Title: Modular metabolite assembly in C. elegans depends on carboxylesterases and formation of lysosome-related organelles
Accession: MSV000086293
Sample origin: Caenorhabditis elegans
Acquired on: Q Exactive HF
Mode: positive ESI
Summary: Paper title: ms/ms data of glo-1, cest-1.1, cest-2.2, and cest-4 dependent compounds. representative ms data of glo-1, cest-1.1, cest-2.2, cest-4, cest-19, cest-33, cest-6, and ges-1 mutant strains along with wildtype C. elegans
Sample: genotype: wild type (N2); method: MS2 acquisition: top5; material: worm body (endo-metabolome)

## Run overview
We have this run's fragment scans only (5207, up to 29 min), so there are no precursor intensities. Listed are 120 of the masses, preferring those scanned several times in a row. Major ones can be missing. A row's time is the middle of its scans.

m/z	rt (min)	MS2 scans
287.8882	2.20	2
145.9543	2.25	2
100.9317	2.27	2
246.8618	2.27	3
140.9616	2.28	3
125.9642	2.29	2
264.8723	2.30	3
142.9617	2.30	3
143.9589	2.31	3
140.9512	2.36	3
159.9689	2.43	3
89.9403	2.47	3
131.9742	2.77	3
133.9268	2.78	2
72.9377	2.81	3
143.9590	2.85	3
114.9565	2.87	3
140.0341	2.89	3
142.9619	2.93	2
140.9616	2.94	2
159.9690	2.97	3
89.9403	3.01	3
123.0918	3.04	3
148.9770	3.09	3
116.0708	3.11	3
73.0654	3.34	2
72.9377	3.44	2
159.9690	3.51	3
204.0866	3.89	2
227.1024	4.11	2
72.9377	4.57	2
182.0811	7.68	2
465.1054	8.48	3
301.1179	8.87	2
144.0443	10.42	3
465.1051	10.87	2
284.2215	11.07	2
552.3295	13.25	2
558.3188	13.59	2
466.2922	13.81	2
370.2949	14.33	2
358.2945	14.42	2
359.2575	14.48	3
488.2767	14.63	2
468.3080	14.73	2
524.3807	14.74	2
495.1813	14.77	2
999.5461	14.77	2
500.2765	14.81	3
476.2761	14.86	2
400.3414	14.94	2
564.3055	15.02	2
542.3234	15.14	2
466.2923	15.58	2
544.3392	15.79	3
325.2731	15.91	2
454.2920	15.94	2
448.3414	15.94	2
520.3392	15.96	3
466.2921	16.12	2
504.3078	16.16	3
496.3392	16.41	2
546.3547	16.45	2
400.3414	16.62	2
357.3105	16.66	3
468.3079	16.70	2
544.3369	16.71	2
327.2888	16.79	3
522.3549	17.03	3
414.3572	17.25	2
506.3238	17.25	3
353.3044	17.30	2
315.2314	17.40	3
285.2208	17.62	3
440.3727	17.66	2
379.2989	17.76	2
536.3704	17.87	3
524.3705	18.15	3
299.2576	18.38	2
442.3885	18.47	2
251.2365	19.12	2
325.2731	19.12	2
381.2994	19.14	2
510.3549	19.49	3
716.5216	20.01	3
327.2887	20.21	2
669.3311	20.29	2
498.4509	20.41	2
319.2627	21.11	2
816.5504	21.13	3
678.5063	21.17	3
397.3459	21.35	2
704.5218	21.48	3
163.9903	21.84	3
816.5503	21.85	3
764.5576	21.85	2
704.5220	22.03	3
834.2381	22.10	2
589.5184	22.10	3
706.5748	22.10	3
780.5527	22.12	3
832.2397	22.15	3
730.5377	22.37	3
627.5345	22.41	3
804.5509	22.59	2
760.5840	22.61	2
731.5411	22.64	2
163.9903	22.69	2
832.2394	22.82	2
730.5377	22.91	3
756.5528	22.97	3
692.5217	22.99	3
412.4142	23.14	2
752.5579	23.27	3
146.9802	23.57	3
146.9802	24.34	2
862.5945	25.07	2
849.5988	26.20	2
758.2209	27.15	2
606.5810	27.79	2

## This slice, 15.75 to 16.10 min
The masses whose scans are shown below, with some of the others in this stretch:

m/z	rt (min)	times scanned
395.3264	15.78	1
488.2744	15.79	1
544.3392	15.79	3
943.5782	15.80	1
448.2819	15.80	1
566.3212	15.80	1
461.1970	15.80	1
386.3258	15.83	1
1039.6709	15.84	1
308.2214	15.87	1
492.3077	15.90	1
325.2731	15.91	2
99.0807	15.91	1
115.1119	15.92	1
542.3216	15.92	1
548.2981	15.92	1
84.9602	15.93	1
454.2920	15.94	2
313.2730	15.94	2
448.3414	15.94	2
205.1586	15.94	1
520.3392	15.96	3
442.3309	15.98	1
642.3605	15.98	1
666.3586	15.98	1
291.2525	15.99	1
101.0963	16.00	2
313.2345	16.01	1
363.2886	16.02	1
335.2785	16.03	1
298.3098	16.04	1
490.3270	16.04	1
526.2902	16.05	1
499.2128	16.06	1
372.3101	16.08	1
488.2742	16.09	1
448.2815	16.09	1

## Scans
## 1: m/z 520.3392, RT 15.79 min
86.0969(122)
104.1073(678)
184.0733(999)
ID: Peaks explained: 184.0733 C5H15NO4P+, 104.1073 C5H14NO+. [M+H]+ of LPC 18:2, C26H50NO7P (rule-based lipid annotation).

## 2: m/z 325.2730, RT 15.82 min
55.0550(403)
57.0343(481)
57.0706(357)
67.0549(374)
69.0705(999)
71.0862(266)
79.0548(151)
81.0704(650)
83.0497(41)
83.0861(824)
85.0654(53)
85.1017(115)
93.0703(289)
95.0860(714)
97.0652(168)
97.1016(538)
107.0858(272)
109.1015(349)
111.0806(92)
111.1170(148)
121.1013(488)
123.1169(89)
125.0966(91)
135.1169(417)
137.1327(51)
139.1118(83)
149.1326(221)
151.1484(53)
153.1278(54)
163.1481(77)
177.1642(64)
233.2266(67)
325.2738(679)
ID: Fragment formulas: 121.1013 C9H13+, 97.1016 C7H13+, 95.0860 C7H11+, 83.0861 C6H11+, 81.0704 C6H9+, 69.0705 C5H9+. Composition C20H37O3+; not identified further. Estimated probability 1.00. Likely class: Glycerolipids.

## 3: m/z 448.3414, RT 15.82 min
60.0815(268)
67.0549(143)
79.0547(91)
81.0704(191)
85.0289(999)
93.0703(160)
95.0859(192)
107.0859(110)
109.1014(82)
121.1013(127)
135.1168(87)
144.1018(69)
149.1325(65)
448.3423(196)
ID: Marker ions: 85.0289 acylcarnitine marker, 60.0815 protonated trimethylamine. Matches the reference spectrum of CAR 20:4: C27H45NO4, ion [M+H]+. Compound class: acylcarnitine.

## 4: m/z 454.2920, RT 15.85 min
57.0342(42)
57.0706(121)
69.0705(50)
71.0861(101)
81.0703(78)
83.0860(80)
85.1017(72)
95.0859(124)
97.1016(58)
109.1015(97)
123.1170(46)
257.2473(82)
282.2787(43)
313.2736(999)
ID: Peaks explained: 109.1015 C8H13+, 95.0859 C7H11+, 83.0860 C6H11+, 81.0703 C6H9+, 71.0861 C5H11+, 57.0706 C4H9+. Fragments are those of a lysophosphatidylethanolamine. Mass fits LPE 16:0, C21H44NO7P, as [M+H]+.

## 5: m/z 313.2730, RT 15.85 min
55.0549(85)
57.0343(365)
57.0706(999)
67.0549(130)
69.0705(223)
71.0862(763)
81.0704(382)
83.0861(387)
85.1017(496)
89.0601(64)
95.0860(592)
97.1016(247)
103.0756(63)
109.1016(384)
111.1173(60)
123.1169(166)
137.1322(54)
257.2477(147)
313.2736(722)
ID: Assigned ions: 95.0860 C7H11+, 85.1017 C6H13+, 71.0862 C5H11+, 57.0706 C4H9+. Composition C19H37O3+; not identified further. Estimated probability 1.00. Likely class: Glycerolipids. May be an in-source fragment.

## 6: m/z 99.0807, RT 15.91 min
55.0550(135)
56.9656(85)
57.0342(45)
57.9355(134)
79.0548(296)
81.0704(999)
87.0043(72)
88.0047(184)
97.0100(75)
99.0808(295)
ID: Precursor loses H2O to 81.0704. Fragment formulas: 81.0704 C6H9+, 57.0342 C3H5O+, 55.0550 C4H7+. Likely formula C6H10O ([M+H]+, ion C6H11O+). Estimated probability 0.79.
Chance of each structure for C6H10O [M+H]+: Cyclohexanone, O=C1CCCCC1 (10%); not listed (90%)

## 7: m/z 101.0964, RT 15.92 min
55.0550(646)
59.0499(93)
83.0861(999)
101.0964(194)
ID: Precursor loses H2O to 83.0861, C2H6O to 55.0550. Fragments: 83.0861 C6H11+, 59.0499 C3H7O+, 55.0550 C4H7+. Likely formula C6H12O ([M+H]+, ion C6H13O+). Estimated probability 0.74.

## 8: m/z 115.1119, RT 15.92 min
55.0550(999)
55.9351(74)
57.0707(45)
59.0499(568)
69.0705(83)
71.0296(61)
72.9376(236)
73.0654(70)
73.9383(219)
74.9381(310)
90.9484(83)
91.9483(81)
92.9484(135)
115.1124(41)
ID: Precursor loses C4H8 to 59.0499. Peaks explained: 69.0705 C5H9+, 59.0499 C3H7O+, 55.0550 C4H7+. Likely formula C7H14O ([M+H]+, ion C7H15O+). Estimated probability 0.85.
Chance of each structure for C7H14O [M+H]+: 5-Methyl-2-hexanone, CC(=O)CCC(C)C (20%); Heptanal, CCCCCCC=O (9%); 4-methyl-2-hexanone, CCC(C)CC(C)=O (6%); 3-Heptanone, CCCCC(=O)CC (5%); 5-Methylhexan-3-one, CCC(=O)CC(C)C (3%); not listed (57%)

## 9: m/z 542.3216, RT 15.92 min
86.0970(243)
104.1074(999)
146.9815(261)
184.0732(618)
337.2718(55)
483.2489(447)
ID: Comes out with scan 1, and together they fit one molecule, C26H50NO7P, as [M+H]+ there and [M+Na]+ here. Going by this scan only: Assigned product ions: 184.0732 C5H15NO4P+, 104.1074 C5H14NO+. Likely the lipid LPC 20:5 (C28H48NO7P, [M+H]+). Estimated probability 0.75.

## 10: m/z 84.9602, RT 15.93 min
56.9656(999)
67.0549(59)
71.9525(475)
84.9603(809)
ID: Likely inorganic or metal-containing ion. This scan alone may not settle the call. Estimated probability 0.78.

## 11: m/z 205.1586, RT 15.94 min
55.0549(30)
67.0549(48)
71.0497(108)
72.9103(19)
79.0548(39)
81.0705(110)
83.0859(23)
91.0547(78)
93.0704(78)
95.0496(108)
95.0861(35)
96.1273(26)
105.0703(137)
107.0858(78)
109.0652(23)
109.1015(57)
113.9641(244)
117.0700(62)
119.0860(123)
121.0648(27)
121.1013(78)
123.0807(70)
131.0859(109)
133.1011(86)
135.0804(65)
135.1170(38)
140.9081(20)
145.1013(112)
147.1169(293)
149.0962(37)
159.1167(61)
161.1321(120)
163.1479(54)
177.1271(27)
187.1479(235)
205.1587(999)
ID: Fragment formulas: 187.1479 C14H19+, 161.1321 C12H17+, 147.1169 C11H15+, 145.1013 C11H13+, 119.0860 C9H11+, 105.0703 C8H9+. Composition C14H21O+; not identified further. Estimated probability 1.00.

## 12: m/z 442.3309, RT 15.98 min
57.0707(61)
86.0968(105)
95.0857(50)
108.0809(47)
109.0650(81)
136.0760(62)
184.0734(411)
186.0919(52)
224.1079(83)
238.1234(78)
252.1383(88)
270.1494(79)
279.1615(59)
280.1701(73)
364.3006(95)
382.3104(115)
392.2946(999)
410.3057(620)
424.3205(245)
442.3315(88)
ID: Precursor loses CH4O to 410.3057, C2H4O2 to 382.3104. Small ions: 136.0760 C8H10NO+, 109.0650 C7H9O+, 95.0857 C7H11+, 86.0968 C5H12N+. Formula: undetermined. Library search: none.

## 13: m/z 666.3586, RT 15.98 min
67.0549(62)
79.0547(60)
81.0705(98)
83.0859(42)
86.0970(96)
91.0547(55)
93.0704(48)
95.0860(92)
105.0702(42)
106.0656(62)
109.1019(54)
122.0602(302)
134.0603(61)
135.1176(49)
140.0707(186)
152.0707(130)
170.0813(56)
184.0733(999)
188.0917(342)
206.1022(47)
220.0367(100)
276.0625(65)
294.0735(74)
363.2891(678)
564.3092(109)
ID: Small ions: 152.0707 C8H10NO2+, 140.0707 C7H10NO2+, 122.0602 C7H8NO+, 86.0970 C5H12N+, 81.0705 C6H9+. Ranked ion formulas (unconfirmed): C33H52N3O11+, score 0.19. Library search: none.

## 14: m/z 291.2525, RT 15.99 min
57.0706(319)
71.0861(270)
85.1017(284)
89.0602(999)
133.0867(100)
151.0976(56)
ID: Assigned product ions: 151.0976 C6H15O4+, 85.1017 C6H13+, 71.0861 C5H11+, 57.0706 C4H9+. Likely 2-[2-(2-decoxyethoxy)ethoxy]ethanol, CCCCCCCCCCOCCOCCOCCO or a close isomer (C16H34O4, [M+H]+). Estimated probability 0.73. Likely class: Organooxygen compounds.

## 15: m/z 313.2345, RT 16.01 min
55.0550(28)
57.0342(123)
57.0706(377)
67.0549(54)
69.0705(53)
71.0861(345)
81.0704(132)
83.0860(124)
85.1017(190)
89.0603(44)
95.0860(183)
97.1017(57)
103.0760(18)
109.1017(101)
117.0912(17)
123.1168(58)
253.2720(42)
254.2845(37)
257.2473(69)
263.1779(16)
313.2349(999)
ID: Comes out with scan 14, and together they fit one molecule, C16H34O4, as [M+H]+ there and [M+Na]+ here. The ion is then C16H34NaO4+.

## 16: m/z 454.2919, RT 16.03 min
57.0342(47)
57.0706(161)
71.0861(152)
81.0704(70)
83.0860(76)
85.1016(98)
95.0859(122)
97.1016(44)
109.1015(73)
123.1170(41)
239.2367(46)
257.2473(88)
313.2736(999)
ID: Fragment formulas: 95.0859 C7H11+, 71.0861 C5H11+, 57.0706 C4H9+. Fragments are those of a lysophosphatidylethanolamine. Mass fits LPE 16:0, C21H44NO7P, as [M+H]+.

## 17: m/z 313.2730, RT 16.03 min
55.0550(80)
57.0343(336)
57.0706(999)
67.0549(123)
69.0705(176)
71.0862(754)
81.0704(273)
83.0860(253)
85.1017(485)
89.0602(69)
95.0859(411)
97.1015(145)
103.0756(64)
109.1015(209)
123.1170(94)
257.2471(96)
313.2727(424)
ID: Assigned ions: 95.0859 C7H11+, 85.1017 C6H13+, 81.0704 C6H9+, 71.0862 C5H11+, 57.0706 C4H9+, 57.0343 C3H5O+. Composition C19H37O3+; not identified further. Estimated probability 1.00. Likely class: Glycerolipids. May be an in-source fragment.

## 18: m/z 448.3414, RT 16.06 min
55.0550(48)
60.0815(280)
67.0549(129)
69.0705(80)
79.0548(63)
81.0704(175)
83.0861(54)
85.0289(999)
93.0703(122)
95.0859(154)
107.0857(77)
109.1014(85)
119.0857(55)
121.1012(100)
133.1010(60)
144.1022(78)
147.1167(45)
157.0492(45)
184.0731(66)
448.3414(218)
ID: Characteristic ions: 85.0289 acylcarnitine marker, 60.0815 protonated trimethylamine. C27H45NO4, seen as [M+H]+: CAR 20:4. (acylcarnitine)

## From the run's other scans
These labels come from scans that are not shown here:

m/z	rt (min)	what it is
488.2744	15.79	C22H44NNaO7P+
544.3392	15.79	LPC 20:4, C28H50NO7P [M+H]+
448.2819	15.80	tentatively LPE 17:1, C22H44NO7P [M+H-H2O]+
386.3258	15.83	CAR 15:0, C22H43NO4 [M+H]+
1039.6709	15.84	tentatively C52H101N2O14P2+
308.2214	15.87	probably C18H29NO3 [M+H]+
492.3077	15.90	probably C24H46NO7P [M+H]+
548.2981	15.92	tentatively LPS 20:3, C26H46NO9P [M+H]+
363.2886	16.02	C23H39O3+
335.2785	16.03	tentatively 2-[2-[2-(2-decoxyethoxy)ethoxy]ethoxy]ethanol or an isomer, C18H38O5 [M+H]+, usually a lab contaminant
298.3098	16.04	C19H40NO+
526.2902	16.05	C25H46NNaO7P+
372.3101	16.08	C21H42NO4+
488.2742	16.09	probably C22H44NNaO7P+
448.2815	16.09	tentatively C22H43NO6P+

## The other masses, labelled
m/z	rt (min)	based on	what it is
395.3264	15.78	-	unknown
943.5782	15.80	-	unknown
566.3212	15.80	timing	probably [M+Na]+ of the molecule that gives 544.3392 (LPC 20:4)
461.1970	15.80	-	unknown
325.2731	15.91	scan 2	C20H37O3+
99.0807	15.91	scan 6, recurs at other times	probably C6H10O [M+H]+ (perhaps background, or a peak's tail)
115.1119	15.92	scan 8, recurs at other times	probably C7H14O [M+H]+ (perhaps background, or a peak's tail)
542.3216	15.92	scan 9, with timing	likely LPC 20:5, C28H48NO7P [M+H]+, though it may just be [M+Na]+ of the molecule that gives 520.3392 (LPC 18:2)
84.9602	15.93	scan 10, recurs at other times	probably an inorganic or metal-containing ion (perhaps background, or a peak's tail)
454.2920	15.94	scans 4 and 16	LPE 16:0, C21H44NO7P [M+H]+
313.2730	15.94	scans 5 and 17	C19H37O3+
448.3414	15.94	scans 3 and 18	putatively CAR 20:4, C27H45NO4 [M+H]+
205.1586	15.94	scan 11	C14H21O+
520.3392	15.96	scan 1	LPC 18:2, C26H50NO7P [M+H]+
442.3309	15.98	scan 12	unknown
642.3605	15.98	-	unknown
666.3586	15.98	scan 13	unknown
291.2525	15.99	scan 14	likely 2-[2-(2-decoxyethoxy)ethoxy]ethanol or an isomer, C16H34O4 [M+H]+, usually a lab contaminant
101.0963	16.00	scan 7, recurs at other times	probably C6H12O [M+H]+ (perhaps background, or a peak's tail)
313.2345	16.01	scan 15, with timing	probably [M+Na]+ of the molecule that gives 291.2525 (likely 2-[2-(2-decoxyethoxy)ethoxy]ethanol or an isomer), usually a lab contaminant
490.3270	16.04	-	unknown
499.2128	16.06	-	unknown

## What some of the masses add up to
- At 15.79 min, 2 masses probably come from one molecule, LPC 20:4 (C28H50NO7P): 544.3392 [M+H]+ and 566.3212 [M+Na]+.
- At 15.99 min, 2 masses probably come from one molecule, likely 2-[2-(2-decoxyethoxy)ethoxy]ethanol or an isomer (C16H34O4), usually a lab contaminant: 291.2525 [M+H]+ and 313.2345 [M+Na]+.